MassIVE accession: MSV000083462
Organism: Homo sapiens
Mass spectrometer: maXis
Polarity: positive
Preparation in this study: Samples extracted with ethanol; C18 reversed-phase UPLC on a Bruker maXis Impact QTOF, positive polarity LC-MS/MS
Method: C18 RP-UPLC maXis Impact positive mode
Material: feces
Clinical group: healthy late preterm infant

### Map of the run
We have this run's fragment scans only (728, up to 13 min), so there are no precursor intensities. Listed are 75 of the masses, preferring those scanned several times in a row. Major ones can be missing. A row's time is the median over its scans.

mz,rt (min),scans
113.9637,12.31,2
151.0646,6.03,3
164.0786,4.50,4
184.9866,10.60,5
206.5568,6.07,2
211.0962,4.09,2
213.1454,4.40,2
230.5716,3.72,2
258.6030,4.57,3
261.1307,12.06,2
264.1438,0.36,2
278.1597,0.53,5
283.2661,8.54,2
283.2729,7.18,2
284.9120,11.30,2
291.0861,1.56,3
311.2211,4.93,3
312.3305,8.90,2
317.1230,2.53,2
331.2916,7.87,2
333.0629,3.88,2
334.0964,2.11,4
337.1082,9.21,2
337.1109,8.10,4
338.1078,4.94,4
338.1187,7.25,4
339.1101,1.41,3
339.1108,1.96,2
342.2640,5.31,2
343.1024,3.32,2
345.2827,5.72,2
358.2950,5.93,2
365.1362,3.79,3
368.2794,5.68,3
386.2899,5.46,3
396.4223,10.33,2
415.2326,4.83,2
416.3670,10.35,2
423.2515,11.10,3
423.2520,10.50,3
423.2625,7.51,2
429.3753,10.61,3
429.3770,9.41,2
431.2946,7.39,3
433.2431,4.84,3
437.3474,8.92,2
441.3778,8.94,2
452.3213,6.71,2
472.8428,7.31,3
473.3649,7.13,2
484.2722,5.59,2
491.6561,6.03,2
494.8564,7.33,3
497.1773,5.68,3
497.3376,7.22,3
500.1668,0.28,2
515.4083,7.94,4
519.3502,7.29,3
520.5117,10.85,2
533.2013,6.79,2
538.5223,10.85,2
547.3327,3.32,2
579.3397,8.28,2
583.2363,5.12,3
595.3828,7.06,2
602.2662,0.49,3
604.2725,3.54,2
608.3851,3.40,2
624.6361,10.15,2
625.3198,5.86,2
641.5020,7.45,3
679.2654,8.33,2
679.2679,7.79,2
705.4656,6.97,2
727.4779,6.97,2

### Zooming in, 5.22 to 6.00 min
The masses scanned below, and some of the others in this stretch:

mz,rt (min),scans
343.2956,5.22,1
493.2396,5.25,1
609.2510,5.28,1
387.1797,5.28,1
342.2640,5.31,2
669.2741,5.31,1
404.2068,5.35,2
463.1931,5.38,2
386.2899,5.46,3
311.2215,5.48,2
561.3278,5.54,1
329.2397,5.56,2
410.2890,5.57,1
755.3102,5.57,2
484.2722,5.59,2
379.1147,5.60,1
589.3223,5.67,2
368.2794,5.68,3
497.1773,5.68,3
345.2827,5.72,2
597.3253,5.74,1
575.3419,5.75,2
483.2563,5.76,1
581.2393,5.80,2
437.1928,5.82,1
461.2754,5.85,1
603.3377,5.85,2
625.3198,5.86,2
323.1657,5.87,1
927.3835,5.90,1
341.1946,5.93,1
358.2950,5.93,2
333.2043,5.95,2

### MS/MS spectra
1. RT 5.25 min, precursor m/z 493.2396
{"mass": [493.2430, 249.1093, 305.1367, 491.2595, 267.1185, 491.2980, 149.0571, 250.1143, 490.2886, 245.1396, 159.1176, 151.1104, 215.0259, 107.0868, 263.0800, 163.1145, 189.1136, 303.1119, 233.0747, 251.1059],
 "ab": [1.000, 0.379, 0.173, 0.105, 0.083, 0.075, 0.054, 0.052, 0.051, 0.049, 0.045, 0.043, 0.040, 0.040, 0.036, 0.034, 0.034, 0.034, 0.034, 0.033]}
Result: Ion formula probably C24H38NaO9+. A better scan would help confirm this. Confidence 0.70.
Assigned peaks: 149.0571 = C7H10NaO2+; 159.1176 = C12H15+; 249.1093 = C12H18NaO4+; 251.1059 = C17H15O2+; 305.1367 = C15H22NaO5+ (C9H16O4 lost); 493.2430 = C24H38NaO9+ (precursor)

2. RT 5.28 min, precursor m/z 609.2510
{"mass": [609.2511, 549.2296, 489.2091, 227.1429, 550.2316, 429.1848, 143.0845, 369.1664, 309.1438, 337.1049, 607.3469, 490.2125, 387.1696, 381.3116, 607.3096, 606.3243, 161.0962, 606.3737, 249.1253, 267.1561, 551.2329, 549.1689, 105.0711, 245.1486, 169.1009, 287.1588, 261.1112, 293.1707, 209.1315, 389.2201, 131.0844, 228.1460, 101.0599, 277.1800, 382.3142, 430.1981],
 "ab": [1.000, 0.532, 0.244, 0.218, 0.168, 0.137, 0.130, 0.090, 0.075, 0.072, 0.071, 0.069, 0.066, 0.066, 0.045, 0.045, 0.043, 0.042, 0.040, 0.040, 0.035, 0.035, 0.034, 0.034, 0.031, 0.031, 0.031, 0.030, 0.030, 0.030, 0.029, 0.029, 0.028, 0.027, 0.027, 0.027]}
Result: Ion C28H42NaO13+, likely [M+Na]+ of C28H42O13; structure open. A better scan would help confirm this. Confidence 0.89.
Assigned peaks: 101.0599 = C5H9O2+; 143.0845 = C11H11+; 161.0962 = C11H13O+; 169.1009 = C13H13+; 209.1315 = C16H17+; 227.1429 = C16H19O+; 249.1253 = C16H18NaO+; 261.1112 = C15H17O4+; 267.1561 = C13H24NaO4+; 277.1800 = C17H25O3+; 369.1664 = C20H26NaO5+; 489.2091 = C24H34NaO9+ (C4H8O4 lost); 549.2296 = C26H38NaO11+ (C2H4O2 lost); 609.2511 = C28H42NaO13+ (precursor)

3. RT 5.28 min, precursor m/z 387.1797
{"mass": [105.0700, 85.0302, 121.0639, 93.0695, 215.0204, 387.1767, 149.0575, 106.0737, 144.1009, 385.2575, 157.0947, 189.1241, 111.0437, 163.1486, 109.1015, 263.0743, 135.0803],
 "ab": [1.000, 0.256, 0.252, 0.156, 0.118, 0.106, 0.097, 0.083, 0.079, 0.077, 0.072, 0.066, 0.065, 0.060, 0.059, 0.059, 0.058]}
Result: Ion formula probably C22H27O6+. A better scan would help confirm this. Confidence 0.71.
Assigned peaks: 93.0695 = C7H9+; 105.0700 = C8H9+; 109.1015 = C8H13+; 111.0437 = C6H7O2+; 121.0639 = C8H9O+; 135.0803 = C9H11O+; 163.1486 = C12H19+; 387.1767 = C22H27O6+ (precursor)
Structure candidates for C22H26O6 [M+H]+, most likely first: Cc1ccc(C2OC3COC(c4ccc(C)cc4)OC3C(C(O)CO)O2)cc1, p=27%; Cc1cccc(C2OC3COC(c4cccc(C)c4)OC3C(C(O)CO)O2)c1, p=5%; Cc1ccc(C2OC3COC(c4ccccc4C)OC3C(C(O)CO)O2)cc1, p=4%; other, p=64%

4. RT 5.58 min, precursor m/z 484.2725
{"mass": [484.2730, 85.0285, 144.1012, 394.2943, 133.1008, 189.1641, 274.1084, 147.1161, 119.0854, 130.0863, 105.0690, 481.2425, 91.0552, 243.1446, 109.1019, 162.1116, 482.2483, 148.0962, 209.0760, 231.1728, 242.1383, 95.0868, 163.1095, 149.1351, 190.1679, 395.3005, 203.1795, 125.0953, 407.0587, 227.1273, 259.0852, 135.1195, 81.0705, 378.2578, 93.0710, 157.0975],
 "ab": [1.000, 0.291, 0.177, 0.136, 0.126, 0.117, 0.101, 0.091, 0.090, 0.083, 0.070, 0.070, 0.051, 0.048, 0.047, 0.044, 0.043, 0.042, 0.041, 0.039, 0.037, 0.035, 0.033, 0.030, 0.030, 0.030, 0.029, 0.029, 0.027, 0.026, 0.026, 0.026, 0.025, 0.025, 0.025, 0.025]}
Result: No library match. No confident formula. Low-mass fragments fit 157.0975 C7H13N2O2+, 148.0962 C6H14NO3+, 147.1161 C11H15+, 133.1008 C10H13+, 130.0863 C6H12NO2+, 119.0854 C9H11+, 85.0285 C4H5O2+.

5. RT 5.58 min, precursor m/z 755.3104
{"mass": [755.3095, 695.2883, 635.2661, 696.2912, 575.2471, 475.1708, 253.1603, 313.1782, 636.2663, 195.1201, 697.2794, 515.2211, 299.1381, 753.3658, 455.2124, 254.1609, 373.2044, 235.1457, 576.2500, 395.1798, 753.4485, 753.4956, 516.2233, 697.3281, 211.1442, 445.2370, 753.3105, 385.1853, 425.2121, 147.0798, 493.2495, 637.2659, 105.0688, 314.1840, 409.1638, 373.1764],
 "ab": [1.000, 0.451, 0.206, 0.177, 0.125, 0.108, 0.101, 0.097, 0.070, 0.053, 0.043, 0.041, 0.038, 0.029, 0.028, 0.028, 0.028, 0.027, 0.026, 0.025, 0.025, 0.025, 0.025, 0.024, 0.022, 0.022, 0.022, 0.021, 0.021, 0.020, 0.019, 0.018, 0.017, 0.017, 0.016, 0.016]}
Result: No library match. No confident formula. Neutral losses: C2H4O2 to 695.2883, C6H12O6 to 575.2471.

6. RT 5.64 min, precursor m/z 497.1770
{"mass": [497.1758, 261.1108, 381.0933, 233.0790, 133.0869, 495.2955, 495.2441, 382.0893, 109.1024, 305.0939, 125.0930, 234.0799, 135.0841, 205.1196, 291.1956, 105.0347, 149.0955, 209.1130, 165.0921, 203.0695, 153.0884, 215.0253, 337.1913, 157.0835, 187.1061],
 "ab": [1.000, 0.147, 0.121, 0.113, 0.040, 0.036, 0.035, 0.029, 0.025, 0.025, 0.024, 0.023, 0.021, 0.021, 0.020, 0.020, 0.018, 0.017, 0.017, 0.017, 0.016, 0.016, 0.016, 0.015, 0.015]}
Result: Ion C25H30NaO9+, likely [M+Na]+ of C25H30O9; structure open.

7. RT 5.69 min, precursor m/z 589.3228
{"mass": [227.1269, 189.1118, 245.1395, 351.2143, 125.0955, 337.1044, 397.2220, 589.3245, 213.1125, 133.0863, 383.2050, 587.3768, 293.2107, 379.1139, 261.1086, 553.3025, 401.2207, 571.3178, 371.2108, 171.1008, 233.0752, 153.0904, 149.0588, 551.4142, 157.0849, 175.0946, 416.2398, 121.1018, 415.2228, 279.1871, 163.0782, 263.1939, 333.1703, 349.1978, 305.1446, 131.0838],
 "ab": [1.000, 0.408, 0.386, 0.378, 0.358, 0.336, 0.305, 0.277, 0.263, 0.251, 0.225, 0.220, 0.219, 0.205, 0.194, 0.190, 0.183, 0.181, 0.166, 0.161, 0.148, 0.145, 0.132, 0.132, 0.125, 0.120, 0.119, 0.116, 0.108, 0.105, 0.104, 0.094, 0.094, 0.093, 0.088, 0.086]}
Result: Ion formula probably C29H49O12+.
Assigned peaks: 121.1018 = C9H13+; 125.0955 = C8H13O+; 133.0863 = C6H13O3+; 149.0588 = C9H9O2+; 153.0904 = C9H13O2+; 157.0849 = C8H13O3+; 171.1008 = C9H15O3+; 189.1118 = C9H17O4+; 213.1125 = C11H17O4+; 227.1269 = C12H19O4+; 293.2107 = C18H29O3+; 383.2050 = C20H31O7+; 397.2220 = C21H33O7+ (C8H16O5 lost); 416.2398 = C21H36O8+•; 553.3025 = C29H45O10+ (2 H2O lost); 589.3245 = C29H49O12+ (precursor)

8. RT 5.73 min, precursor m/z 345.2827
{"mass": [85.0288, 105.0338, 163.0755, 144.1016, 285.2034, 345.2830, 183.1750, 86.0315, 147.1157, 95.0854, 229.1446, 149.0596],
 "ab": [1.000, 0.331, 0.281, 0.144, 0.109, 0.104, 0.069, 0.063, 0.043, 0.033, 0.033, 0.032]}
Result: Ion formula probably C19H38NO4+. The selected precursor is its M+1 isotope peak. Confidence 0.54.

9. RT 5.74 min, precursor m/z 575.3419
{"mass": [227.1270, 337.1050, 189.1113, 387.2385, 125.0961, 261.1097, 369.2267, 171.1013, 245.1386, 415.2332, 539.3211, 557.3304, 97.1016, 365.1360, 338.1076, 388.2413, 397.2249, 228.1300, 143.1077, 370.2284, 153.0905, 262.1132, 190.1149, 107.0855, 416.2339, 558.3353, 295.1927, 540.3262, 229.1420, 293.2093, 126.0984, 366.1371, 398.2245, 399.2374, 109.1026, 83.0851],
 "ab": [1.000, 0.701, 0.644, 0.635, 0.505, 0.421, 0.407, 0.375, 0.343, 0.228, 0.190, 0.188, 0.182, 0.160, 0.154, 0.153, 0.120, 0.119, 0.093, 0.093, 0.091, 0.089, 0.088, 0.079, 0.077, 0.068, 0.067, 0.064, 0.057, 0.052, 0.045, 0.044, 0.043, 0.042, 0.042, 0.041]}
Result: Ion formula probably C29H51O11+.
Assigned peaks: 83.0851 = C6H11+; 97.1016 = C7H13+; 107.0855 = C8H11+; 125.0961 = C8H13O+; 153.0905 = C9H13O2+; 171.1013 = C9H15O3+; 189.1113 = C9H17O4+; 227.1270 = C12H19O4+; 245.1386 = C12H21O5+; 369.2267 = C20H33O6+; 387.2385 = C20H35O7+ (C9H16O4 lost); 399.2374 = C21H35O7+ (C8H16O4 lost); 415.2332 = C21H35O8+ (C8H16O3 lost); 539.3211 = C29H47O9+ (2 H2O lost); 557.3304 = C29H49O10+ (H2O lost)

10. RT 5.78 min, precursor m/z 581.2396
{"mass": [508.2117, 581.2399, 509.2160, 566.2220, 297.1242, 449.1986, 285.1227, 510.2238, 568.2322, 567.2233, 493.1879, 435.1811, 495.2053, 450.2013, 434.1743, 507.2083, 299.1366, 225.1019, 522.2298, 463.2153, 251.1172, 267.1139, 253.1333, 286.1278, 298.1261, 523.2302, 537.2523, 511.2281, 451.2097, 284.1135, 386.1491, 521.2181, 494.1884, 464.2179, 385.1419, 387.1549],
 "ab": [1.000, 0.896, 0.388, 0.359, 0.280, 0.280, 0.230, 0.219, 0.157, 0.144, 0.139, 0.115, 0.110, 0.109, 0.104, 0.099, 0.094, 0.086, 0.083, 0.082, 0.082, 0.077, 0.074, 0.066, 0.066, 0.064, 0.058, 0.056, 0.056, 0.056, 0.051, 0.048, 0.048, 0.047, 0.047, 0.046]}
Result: Ion C33H33N4O6+, likely [M+H]+ of C33H32N4O6; structure open. Confidence 0.78. Likely class: Tetrapyrroles and derivatives.
Assigned peaks: 225.1019 = C14H13N2O+; 251.1172 = C16H15N2O+; 253.1333 = C16H17N2O+; 284.1135 = C13H18NO6+; 285.1227 = C16H17N2O3+; 297.1242 = C17H17N2O3+; 386.1491 = C23H20N3O3+ (C10H13NO3 lost); 387.1549 = C20H23N2O6+ (C13H10N2 lost); 434.1743 = C29H24NO3+ (C4H9N3O3 lost); 435.1811 = C27H23N4O2+ (C6H10O4 lost); 493.1879 = C29H25N4O4+ (C4H8O2 lost); 495.2053 = C31H29NO5+•; 508.2117 = C32H30NO5+ (CH3N3O lost); 521.2181 = C31H29N4O4+ (C2H4O2 lost); 568.2322 = C32H32N4O6+•; 581.2399 = C33H33N4O6+ (precursor)

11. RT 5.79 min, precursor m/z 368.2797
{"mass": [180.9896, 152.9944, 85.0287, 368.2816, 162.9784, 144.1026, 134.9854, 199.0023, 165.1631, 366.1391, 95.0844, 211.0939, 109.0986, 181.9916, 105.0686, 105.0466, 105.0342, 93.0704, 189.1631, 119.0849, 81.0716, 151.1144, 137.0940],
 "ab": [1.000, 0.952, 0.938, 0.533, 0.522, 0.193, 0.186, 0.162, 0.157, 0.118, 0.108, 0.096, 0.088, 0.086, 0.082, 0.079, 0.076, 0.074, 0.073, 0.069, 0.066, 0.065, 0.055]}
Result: Ion formula probably C21H38NO4+. Some main peaks are unassigned, so the spectrum may be mixed.

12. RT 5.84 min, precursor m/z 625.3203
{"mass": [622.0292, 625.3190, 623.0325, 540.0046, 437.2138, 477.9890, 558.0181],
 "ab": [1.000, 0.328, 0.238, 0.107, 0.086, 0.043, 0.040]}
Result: Ion formula probably C30H50NaO12+. A better scan would help confirm this. Some main peaks are unassigned, so the spectrum may be mixed.

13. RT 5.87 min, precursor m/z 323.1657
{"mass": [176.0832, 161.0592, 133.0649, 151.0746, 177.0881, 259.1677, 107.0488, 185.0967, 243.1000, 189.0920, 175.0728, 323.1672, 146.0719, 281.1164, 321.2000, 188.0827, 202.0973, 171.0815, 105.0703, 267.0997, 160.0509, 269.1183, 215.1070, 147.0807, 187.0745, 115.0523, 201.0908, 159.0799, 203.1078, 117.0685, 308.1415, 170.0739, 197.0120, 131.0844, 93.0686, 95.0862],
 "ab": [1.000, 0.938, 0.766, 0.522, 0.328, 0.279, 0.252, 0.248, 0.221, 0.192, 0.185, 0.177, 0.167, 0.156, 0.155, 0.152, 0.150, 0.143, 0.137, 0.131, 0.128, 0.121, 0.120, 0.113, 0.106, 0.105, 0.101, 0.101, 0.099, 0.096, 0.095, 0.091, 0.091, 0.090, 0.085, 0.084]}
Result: Composition C21H23O3+; not identified further. Confidence 0.94.
Assigned peaks: 95.0862 = C7H11+; 105.0703 = C8H9+; 107.0488 = C7H7O+; 133.0649 = C9H9O+ (C12H14O2 lost); 146.0719 = C10H10O+•; 147.0807 = C10H11O+ (C11H12O2 lost); 151.0746 = C9H11O2+ (C12H12O lost); 159.0799 = C11H11O+ (C10H12O2 lost); 160.0509 = C10H8O2+•; 161.0592 = C10H9O2+ (C11H14O lost); 176.0832 = C11H12O2+•; 185.0967 = C13H13O+ (C8H10O2 lost); 187.0745 = C12H11O2+ (C9H12O lost); 188.0827 = C12H12O2+•; 201.0908 = C13H13O2+ (C8H10O lost); 215.1070 = C14H15O2+ (C7H8O lost); 281.1164 = C18H17O3+ (C3H6 lost); 323.1672 = C21H23O3+ (precursor)

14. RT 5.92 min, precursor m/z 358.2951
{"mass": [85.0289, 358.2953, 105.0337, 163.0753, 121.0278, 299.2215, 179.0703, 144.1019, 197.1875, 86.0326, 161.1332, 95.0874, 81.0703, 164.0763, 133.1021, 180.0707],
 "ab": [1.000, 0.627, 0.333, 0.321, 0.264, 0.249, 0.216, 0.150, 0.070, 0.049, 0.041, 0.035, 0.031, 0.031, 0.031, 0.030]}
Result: [M+H]+ of CAR 13:0, C20H39NO4 (rule-based lipid annotation).
Assigned peaks: 85.0289 = C4H5O2+; 105.0337 = C7H5O+; 121.0278 = C7H5O2+; 144.1019 = C7H14NO2+; 161.1332 = C12H17+; 163.0753 = C10H11O2+; 299.2215 = C17H31O4+ (C3H9N lost); 358.2953 = C20H40NO4+ (precursor)

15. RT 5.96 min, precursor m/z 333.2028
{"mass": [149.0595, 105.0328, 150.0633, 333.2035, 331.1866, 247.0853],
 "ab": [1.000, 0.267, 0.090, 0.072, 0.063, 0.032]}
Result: Ion formula probably C18H30NaO4+. This ion alone may not settle the call. Confidence 0.89.
Assigned peaks: 105.0328 = C7H5O+; 149.0595 = C9H9O2+; 333.2035 = C18H30NaO4+ (precursor)

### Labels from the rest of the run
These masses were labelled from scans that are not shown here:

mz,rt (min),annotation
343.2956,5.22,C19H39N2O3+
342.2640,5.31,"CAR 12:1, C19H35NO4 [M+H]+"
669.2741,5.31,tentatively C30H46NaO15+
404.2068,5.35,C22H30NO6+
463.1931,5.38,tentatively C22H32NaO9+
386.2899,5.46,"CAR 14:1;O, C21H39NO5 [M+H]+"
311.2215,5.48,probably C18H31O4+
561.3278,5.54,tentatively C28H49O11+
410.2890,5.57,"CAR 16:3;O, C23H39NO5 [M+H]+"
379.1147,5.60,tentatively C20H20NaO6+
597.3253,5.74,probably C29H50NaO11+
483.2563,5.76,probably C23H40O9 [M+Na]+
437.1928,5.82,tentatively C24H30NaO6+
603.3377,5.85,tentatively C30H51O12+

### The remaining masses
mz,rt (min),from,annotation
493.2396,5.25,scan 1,tentatively C24H38NaO9+
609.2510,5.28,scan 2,probably C28H42O13 [M+Na]+
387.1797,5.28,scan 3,tentatively C22H27O6+
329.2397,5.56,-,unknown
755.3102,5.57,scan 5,unknown
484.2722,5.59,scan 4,unknown
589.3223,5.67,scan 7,tentatively C29H49O12+
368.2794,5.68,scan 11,tentatively C21H38NO4+ (the spectrum may be mixed)
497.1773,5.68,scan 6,probably C25H30O9 [M+Na]+
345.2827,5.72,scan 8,perhaps an isotope peak of C19H38NO4+
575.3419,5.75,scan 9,tentatively C29H51O11+
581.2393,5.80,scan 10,probably C33H32N4O6 [M+H]+
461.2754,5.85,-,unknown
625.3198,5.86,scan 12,tentatively C30H50NaO12+ (the spectrum may be mixed)
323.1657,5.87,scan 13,C21H23O3+
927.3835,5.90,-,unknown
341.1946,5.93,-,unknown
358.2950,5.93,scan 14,"CAR 13:0, C20H39NO4 [M+H]+"
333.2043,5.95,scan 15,tentatively C18H30NaO4+